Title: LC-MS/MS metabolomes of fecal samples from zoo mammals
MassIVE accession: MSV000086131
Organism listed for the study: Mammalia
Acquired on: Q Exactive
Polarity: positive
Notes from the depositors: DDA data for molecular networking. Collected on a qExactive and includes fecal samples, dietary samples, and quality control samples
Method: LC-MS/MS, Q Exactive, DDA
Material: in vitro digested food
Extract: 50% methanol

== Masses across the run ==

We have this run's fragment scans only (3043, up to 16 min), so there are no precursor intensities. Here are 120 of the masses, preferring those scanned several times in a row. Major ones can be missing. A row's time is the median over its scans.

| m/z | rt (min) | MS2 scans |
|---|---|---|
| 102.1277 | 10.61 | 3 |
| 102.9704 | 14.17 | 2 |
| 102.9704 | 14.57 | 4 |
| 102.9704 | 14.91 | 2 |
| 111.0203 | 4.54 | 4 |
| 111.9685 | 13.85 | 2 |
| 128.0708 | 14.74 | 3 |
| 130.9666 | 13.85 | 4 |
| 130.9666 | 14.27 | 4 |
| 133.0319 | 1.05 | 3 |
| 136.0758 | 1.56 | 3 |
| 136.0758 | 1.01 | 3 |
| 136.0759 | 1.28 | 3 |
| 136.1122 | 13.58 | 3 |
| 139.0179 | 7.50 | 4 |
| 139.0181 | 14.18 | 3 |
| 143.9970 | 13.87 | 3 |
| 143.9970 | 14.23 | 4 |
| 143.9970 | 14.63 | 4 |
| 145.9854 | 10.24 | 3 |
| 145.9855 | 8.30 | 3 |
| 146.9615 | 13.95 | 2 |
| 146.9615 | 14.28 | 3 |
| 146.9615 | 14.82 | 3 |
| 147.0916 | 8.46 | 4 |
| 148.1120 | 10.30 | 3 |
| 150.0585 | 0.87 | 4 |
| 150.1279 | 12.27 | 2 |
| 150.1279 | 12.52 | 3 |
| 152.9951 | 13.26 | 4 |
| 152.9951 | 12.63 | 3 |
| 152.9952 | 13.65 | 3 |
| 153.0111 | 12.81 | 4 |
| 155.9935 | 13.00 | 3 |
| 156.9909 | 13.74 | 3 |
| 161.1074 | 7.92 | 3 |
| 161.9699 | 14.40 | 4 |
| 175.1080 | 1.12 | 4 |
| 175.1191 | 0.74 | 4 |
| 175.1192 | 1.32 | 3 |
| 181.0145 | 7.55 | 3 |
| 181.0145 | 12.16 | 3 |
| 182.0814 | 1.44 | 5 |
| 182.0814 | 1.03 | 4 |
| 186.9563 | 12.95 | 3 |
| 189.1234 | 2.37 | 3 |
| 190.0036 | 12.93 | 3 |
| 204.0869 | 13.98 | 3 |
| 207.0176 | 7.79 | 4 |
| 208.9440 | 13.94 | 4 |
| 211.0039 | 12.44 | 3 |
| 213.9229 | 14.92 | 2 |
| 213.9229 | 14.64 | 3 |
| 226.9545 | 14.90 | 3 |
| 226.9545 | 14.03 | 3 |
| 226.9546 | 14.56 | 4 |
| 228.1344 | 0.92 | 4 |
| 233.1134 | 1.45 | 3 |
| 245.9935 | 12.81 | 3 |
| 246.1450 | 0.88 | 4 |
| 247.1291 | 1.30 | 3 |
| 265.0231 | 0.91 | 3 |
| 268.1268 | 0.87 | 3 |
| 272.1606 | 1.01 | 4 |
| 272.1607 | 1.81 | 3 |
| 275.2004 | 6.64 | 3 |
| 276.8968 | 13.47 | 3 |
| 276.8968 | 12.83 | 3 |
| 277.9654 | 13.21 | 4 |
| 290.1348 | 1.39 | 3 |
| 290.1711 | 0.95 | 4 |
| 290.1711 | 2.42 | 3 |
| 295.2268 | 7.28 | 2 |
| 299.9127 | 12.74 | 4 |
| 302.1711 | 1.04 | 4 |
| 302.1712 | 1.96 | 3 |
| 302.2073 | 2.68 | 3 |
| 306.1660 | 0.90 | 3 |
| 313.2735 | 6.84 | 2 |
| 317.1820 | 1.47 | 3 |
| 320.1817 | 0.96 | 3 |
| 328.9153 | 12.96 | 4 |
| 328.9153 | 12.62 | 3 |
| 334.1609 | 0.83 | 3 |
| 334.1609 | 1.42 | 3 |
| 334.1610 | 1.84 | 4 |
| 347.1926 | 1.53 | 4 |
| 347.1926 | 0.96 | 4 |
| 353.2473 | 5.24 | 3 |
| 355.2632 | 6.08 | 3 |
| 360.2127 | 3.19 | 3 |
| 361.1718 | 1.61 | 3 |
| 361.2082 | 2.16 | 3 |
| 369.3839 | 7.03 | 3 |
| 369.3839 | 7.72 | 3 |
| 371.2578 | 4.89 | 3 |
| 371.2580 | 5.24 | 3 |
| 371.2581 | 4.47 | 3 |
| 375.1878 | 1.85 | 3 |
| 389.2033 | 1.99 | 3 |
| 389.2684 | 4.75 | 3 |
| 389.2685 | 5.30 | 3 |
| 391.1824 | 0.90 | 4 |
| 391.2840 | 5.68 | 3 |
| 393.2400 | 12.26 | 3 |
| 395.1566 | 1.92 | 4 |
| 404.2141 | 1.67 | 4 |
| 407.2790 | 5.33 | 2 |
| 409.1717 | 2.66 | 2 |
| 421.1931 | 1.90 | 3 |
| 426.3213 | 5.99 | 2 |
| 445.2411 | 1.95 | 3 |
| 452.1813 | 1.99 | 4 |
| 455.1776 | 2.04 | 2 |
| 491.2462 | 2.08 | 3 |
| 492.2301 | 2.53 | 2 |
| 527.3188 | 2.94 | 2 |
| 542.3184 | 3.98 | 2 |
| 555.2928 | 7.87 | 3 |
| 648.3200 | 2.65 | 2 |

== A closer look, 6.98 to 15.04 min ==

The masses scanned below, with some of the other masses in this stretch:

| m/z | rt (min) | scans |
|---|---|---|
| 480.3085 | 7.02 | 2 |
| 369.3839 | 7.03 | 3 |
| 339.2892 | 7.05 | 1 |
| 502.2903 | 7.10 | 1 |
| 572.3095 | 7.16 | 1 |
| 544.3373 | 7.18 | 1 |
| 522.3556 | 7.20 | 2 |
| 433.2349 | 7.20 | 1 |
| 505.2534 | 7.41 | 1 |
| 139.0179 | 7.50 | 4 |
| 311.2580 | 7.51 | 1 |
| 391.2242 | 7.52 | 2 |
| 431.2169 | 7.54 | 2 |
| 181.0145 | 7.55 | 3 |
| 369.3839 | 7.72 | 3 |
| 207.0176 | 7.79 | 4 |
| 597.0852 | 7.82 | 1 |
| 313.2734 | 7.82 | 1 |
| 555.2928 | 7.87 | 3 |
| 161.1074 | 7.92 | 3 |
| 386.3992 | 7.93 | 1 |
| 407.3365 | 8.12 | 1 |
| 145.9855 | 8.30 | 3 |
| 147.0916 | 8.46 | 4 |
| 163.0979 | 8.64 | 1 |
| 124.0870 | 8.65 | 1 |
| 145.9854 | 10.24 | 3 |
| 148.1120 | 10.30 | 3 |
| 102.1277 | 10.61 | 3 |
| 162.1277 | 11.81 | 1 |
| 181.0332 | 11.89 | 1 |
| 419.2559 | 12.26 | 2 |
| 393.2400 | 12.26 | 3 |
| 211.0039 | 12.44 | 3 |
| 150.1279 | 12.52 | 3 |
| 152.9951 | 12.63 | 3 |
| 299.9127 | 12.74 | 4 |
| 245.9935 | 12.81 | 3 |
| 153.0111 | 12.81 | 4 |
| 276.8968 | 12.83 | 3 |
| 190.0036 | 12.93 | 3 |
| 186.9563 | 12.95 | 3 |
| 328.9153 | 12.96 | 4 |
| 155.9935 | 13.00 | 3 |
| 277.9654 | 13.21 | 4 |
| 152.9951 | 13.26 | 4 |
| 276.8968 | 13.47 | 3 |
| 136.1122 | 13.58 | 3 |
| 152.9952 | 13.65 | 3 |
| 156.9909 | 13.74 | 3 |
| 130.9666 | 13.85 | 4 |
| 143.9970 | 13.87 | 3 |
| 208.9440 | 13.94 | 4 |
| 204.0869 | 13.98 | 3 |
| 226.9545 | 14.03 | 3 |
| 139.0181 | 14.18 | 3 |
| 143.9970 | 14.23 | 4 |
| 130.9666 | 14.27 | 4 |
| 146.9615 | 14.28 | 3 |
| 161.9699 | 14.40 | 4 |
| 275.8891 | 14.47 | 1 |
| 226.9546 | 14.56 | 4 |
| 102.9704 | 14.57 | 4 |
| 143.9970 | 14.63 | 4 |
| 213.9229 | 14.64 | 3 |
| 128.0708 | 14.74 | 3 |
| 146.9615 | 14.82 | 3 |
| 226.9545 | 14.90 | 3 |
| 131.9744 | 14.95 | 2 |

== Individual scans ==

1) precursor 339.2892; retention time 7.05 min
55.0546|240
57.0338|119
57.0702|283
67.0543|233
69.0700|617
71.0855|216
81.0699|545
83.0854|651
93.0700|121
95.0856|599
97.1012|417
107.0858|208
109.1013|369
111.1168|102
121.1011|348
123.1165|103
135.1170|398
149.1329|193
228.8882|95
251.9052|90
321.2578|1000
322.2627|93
Ion formula C21H39O3+; adduct and structure open. Estimated probability 1.00. Likely class: Glycerolipids. May be an in-source fragment.
Peak assignments:
  55.0546 C4H7+
  57.0338 C3H5O+
  57.0702 C4H9+
  67.0543 C5H7+
  69.0700 C5H9+
  71.0855 C5H11+
  81.0699 C6H9+
  83.0854 C6H11+
  93.0700 C7H9+
  95.0856 C7H11+
  97.1012 C7H13+
  107.0858 C8H11+
  109.1013 C8H13+
  111.1168 C8H15+
  121.1011 C9H13+
  123.1165 C9H15+
  135.1170 C10H15+
  149.1329 C11H17+ (loss of C10H22O3)

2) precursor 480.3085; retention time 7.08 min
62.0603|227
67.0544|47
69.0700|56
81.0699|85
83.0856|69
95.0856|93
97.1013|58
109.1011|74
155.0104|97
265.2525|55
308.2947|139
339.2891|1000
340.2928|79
Lipid: LPE 18:1 (C23H46NO7P, [M+H]+).
Peak assignments:
  62.0603 C2H8NO+
  67.0544 C5H7+
  69.0700 C5H9+
  81.0699 C6H9+
  83.0856 C6H11+
  95.0856 C7H11+
  97.1013 C7H13+
  109.1011 C8H13+
  155.0104 C3H8O5P+
  265.2525 C18H33O+
  308.2947 C20H38NO+ (loss of C3H9O6P)
  339.2891 C21H39O3+ (loss of C2H8NO4P)

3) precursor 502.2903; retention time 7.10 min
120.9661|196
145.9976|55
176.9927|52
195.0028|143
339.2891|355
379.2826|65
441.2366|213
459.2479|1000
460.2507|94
Comes out with scan 2, and the two masses fit one molecule, C23H46NO7P, as [M+H]+ there and [M+Na]+ here. Lipid LPE 18:1 (C23H46NO7P, [M+Na]+), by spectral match. Compound class: lysophosphatidylethanolamine.
Peak assignments:
  145.9976 C2H6NNaO3P+
  176.9927 C3H7NaO5P+
  195.0028 C3H9NaO6P+
  339.2891 C21H39O3+ (loss of C2H7NNaO4P)
  379.2826 C21H40NaO4+ (loss of C2H6NO3P)
  441.2366 C21H39NaO6P+ (loss of C2H7NO)
  459.2479 C21H41NaO7P+ (loss of C2H5N)

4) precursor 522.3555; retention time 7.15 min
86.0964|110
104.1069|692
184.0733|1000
[M+H]+ of LPC 18:1, C26H52NO7P (rule-based lipid annotation). The chain is known only by its carbons and double bonds.
Peak assignments:
  86.0964 C5H12N+
  104.1069 C5H14NO+
  184.0733 C5H15NO4P+

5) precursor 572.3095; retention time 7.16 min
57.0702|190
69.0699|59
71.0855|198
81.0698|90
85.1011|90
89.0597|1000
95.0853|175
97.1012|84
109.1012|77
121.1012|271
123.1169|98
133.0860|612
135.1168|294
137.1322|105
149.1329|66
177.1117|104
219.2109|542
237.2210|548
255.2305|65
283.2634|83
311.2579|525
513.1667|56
Low-mass fragments fit 149.1329 C11H17+, 137.1322 C10H17+, 135.1168 C10H15+, 133.0860 C6H13O3+, 123.1169 C9H15+, 121.1012 C9H13+, 109.1012 C8H13+, 97.1012 C7H13+, 95.0853 C7H11+, 89.0597 C4H9O2+, 85.1011 C6H13+, 81.0698 C6H9+, 71.0855 C5H11+, 69.0699 C5H9+, 57.0702 C4H9+. Often a marker: 133.0860 (polyethylene glycol unit), 89.0597 (polyethylene glycol unit); isomers are possible. Formula candidates: C27H47N3O8P+ 0.19.

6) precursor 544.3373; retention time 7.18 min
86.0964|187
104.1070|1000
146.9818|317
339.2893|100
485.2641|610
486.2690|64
Appears at about the same time as scan 4, and the two masses fit one molecule, C26H52NO7P, as [M+H]+ there and [M+Na]+ here. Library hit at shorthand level: LPC 18:1 | C26H52NO7P | [M+Na]+. The chain is known only by its carbons and double bonds. Class: lysophosphatidylcholine.
Peak assignments:
  86.0964 C5H12N+
  104.1070 C5H14NO+
  146.9818 C2H5NaO4P+
  339.2893 C21H39O3+
  485.2641 C23H43NaO7P+ (loss of C3H9N)

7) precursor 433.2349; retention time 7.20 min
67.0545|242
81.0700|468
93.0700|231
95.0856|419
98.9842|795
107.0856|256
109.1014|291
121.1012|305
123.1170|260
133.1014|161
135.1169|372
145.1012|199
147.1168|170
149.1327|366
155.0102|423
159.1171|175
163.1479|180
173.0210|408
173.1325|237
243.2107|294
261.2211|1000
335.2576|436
C21H38O7P+; most likely C21H37O7P as [M+H]+. No structure assigned. Estimated probability 0.91. Likely class: Glycerophospholipids.
Peak assignments:
  67.0545 C5H7+
  81.0700 C6H9+
  93.0700 C7H9+
  95.0856 C7H11+
  98.9842 H4O4P+
  107.0856 C8H11+
  109.1014 C8H13+
  121.1012 C9H13+
  123.1170 C9H15+
  133.1014 C10H13+
  135.1169 C10H15+
  145.1012 C11H13+
  147.1168 C11H15+
  149.1327 C11H17+
  155.0102 C3H8O5P+
  159.1171 C12H15+
  163.1479 C12H19+
  173.0210 C3H10O6P+
  173.1325 C13H17+
  243.2107 C18H27+
  261.2211 C18H29O+ (loss of C3H9O6P)
  335.2576 C21H35O3+ (loss of H3PO4)

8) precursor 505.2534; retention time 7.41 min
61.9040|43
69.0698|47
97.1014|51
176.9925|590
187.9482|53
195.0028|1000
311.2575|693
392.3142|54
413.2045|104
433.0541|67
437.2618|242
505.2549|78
[M+Na]+ of LPG 16:1, C22H43O9P. Estimated probability 0.95.
Peak assignments:
  69.0698 C5H9+
  97.1014 C7H13+
  176.9925 C3H7NaO5P+
  195.0028 C3H9NaO6P+
  311.2575 C19H35O3+ (loss of C3H8NaO6P)
  505.2549 C22H43NaO9P+ precursor

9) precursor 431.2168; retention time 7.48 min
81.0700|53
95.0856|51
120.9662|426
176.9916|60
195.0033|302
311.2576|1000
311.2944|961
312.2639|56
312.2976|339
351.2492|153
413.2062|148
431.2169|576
Ion formula C19H37NaO7P+; adduct and structure open.

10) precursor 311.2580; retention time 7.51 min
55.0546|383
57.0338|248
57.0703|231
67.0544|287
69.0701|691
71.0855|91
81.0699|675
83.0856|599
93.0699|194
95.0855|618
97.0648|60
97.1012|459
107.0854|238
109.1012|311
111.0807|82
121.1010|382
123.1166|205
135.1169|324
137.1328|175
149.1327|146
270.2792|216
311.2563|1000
Ion formula C19H35O3+; adduct and structure open. Estimated probability 1.00. Likely class: Glycerolipids.
Peak assignments:
  55.0546 C4H7+
  57.0338 C3H5O+
  57.0703 C4H9+
  67.0544 C5H7+
  69.0701 C5H9+
  71.0855 C5H11+
  81.0699 C6H9+
  83.0856 C6H11+
  93.0699 C7H9+
  95.0855 C7H11+
  97.0648 C6H9O+
  97.1012 C7H13+
  107.0854 C8H11+
  109.1012 C8H13+
  111.0807 C7H11O+
  121.1010 C9H13+ (loss of C10H22O3)
  123.1166 C9H15+ (loss of C10H20O3)
  135.1169 C10H15+ (loss of C9H20O3)
  137.1328 C10H17+ (loss of C9H18O3)
  149.1327 C11H17+ (loss of C8H18O3)
  311.2563 C19H35O3+ precursor

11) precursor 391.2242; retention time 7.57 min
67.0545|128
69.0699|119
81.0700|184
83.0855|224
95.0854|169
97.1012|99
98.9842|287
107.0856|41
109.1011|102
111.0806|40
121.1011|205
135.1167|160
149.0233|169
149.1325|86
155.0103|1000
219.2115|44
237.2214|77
Ion formula probably C19H36O6P+. Estimated probability 0.56.
Peak assignments:
  67.0545 C5H7+
  69.0699 C5H9+
  81.0700 C6H9+
  83.0855 C6H11+
  95.0854 C7H11+
  97.1012 C7H13+
  98.9842 H4O4P+
  107.0856 C8H11+
  109.1011 C8H13+
  111.0806 C7H11O+
  121.1011 C9H13+
  135.1167 C10H15+
  149.0233 C8H5O3+
  149.1325 C11H17+
  155.0103 C3H8O5P+
  219.2115 C16H27+ (loss of C3H9O6P)
  237.2214 C16H29O+ (loss of C3H7O5P)

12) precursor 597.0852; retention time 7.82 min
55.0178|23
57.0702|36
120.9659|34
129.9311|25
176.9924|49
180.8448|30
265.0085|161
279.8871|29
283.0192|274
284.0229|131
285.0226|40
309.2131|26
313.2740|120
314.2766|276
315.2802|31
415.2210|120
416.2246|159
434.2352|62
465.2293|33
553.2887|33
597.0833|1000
Low-mass fragments fit 57.0702 C4H9+, 55.0178 C3H3O+.

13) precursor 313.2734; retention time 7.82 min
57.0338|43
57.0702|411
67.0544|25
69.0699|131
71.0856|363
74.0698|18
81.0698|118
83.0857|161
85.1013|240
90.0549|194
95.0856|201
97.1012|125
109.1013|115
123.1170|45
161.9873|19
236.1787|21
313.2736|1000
Likely the lipid MG 16:0 (C19H38O4, [M+H-H2O]+). Estimated probability 0.90.
Peak assignments:
  57.0338 C3H5O+
  57.0702 C4H9+
  67.0544 C5H7+
  69.0699 C5H9+
  71.0856 C5H11+
  81.0698 C6H9+
  83.0857 C6H11+
  85.1013 C6H13+
  95.0856 C7H11+
  97.1012 C7H13+
  109.1013 C8H13+
  123.1170 C9H15+ (loss of C10H22O3)
  313.2736 C19H37O3+ precursor

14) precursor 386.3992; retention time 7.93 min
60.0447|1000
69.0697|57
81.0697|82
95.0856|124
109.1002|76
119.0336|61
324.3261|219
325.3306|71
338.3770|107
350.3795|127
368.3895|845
C24H52NO2+; most likely C24H51NO2 as [M+H]+. No structure assigned. Estimated probability 0.99.
Peak assignments:
  60.0447 C2H6NO+
  69.0697 C5H9+
  81.0697 C6H9+
  95.0856 C7H11+
  109.1002 C8H13+
  324.3261 C21H42NO+
  368.3895 C24H50NO+ (loss of H2O)

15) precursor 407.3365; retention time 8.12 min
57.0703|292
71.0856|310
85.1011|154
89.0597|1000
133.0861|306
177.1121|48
Level 3: C22H46O6 | [M+H]+ | Laureth-5 or isomer | CCCCCCCCCCCCOCCOCCOCCOCCOCCO Chain isomers are possible. Belongs to Organic oxygen compounds > Organooxygen compounds.
Peak assignments:
  57.0703 C4H9+
  71.0856 C5H11+
  85.1011 C6H13+

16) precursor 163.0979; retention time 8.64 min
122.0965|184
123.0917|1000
C8H11N4+; most likely C8H10N4 as [M+H]+. No structure assigned. Estimated probability 0.84.
Possible structures for C8H10N4 [M+H]+ (probability):
  0.07 6-methyl-1H-imidazo[4,5-b]azepin-6-amine, CC1(N)C=Cc2[nH]cnc2N=C1
  0.06 5-(5-amino-1H-pyrrol-2-yl)-1H-pyrrol-2-amine, Nc1ccc(-c2ccc(N)[nH]2)[nH]1
  0.04 Benzene-1,3-dicarboximidamide, N=C(N)c1cccc(C(=N)N)c1
  0.83 none of these
Peak assignments:
  123.0917 C7H11N2+ (loss of CN2)

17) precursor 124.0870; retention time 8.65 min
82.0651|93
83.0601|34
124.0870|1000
Ion formula C6H10N3+; adduct and structure open. This scan alone may not settle the call. Estimated probability 0.98.
Peak assignments:
  82.0651 C5H8N+ (loss of CH2N2)
  83.0601 C4H7N2+ (loss of C2H3N)
  124.0870 C6H10N3+ precursor

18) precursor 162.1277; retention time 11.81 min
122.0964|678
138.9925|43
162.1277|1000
Ion formula C11H16N+; adduct and structure open. Estimated probability 0.98.
Peak assignments:
  122.0964 C8H12N+ (loss of C3H4)
  162.1277 C11H16N+ precursor

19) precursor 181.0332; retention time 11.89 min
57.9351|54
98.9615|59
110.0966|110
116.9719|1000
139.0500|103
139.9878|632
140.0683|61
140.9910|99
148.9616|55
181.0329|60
No confident match or formula.

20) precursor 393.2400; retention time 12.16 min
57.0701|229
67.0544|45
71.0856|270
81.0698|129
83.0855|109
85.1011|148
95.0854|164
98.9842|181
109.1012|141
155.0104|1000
Ion formula C19H38O6P+; adduct and structure open. Estimated probability 1.00. Likely class: Glycerophospholipids.
Peak assignments:
  57.0701 C4H9+
  67.0544 C5H7+
  71.0856 C5H11+
  81.0698 C6H9+
  83.0855 C6H11+
  85.1011 C6H13+
  95.0854 C7H11+
  98.9842 H4O4P+
  109.1012 C8H13+
  155.0104 C3H8O5P+

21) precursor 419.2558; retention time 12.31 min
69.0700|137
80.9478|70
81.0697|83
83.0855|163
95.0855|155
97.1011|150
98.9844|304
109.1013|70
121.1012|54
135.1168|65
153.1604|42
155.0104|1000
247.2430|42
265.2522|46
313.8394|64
Ion formula C21H40O6P+; adduct and structure open. Estimated probability 0.95. Likely class: Glycerophospholipids.
Peak assignments:
  69.0700 C5H9+
  81.0697 C6H9+
  83.0855 C6H11+
  95.0855 C7H11+
  97.1011 C7H13+
  98.9844 H4O4P+
  109.1013 C8H13+
  121.1012 C9H13+
  135.1168 C10H15+
  155.0104 C3H8O5P+
  247.2430 C18H31+ (loss of C3H9O6P)
  265.2522 C18H33O+ (loss of C3H7O5P)

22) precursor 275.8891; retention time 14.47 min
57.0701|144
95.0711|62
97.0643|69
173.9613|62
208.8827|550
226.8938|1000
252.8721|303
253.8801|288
Likely inorganic or metal-containing ion. Estimated probability 0.80.

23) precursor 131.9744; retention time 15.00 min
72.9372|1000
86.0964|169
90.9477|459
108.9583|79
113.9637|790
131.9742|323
Likely inorganic or metal-containing ion. Estimated probability 0.80.

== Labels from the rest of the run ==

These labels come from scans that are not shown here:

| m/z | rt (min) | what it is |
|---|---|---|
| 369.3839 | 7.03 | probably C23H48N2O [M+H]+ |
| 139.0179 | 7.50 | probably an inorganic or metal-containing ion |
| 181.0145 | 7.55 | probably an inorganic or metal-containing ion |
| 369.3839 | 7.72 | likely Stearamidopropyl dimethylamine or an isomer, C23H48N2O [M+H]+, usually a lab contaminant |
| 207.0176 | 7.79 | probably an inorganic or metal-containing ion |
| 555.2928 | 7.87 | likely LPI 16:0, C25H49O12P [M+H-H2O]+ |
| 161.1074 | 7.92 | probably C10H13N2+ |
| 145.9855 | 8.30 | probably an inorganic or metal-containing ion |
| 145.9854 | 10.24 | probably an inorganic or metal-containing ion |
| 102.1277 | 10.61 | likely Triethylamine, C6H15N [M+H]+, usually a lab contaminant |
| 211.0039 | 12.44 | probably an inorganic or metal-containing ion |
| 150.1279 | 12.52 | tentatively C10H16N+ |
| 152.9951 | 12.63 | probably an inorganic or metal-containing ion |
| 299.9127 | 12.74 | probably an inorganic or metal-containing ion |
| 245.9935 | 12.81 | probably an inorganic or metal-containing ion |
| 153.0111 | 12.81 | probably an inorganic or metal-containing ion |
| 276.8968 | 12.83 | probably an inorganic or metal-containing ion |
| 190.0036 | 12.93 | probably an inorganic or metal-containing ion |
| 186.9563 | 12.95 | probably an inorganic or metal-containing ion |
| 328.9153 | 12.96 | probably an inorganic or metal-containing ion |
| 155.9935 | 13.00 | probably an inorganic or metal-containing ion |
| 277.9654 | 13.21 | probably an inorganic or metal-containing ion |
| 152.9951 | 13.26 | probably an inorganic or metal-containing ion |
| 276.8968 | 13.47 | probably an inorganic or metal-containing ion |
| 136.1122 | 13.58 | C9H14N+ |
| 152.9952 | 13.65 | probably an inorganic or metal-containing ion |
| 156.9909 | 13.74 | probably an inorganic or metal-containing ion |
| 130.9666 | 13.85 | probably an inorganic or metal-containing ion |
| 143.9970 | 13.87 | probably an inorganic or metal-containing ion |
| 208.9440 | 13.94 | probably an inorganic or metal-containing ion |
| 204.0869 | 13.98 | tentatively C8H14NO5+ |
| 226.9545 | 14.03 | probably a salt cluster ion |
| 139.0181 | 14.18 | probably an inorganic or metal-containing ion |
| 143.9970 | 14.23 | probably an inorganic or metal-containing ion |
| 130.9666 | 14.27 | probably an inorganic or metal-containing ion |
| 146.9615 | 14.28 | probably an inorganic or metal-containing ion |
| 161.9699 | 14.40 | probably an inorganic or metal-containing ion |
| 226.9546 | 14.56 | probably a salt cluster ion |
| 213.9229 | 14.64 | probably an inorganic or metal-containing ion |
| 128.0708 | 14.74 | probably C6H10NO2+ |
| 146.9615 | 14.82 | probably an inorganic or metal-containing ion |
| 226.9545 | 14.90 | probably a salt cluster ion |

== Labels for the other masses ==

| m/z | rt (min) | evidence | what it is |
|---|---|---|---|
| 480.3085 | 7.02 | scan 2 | LPE 18:1, C23H46NO7P [M+H]+ |
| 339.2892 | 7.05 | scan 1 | C21H39O3+ |
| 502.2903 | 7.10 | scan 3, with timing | probably [M+Na]+ of the molecule that gives 480.3085 (LPE 18:1) |
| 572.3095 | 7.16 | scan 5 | unassigned |
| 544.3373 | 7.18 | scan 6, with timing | probably [M+Na]+ of the molecule that gives 522.3556 (LPC 18:1) |
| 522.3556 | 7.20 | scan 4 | LPC 18:1, C26H52NO7P [M+H]+ |
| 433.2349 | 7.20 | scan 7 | probably C21H37O7P [M+H]+ |
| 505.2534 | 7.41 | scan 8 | LPG 16:1, C22H43O9P [M+Na]+ |
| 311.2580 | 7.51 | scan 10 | C19H35O3+ |
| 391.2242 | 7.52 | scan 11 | tentatively C19H36O6P+ |
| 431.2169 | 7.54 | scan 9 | probably C19H37NaO7P+ |
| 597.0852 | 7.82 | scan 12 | unassigned |
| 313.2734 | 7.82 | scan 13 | likely MG 16:0, C19H38O4 [M+H-H2O]+ |
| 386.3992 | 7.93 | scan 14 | probably C24H51NO2 [M+H]+ |
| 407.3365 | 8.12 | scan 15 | tentatively Laureth-5 or an isomer, C22H46O6 [M+H]+, usually a lab contaminant |
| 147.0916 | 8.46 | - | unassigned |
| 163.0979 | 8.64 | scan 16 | probably C8H10N4 [M+H]+ |
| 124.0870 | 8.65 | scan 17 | probably C6H10N3+ |
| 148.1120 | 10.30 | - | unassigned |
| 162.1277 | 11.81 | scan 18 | C11H16N+ |
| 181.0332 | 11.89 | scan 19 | unassigned |
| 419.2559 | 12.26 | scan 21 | C21H40O6P+ |
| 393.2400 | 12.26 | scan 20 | C19H38O6P+ |
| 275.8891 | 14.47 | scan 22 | probably an inorganic or metal-containing ion |
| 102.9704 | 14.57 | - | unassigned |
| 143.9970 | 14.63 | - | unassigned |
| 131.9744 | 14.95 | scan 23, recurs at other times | probably an inorganic or metal-containing ion (perhaps background, or a peak's tail) |

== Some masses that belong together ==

- At 7.02 min, 2 masses probably come from one molecule, LPE 18:1 (C23H46NO7P): 480.3085 [M+H]+ and 502.2903 [M+Na]+.
- At 7.20 min, 2 masses probably come from one molecule, LPC 18:1 (C26H52NO7P): 522.3556 [M+H]+ and 544.3373 [M+Na]+.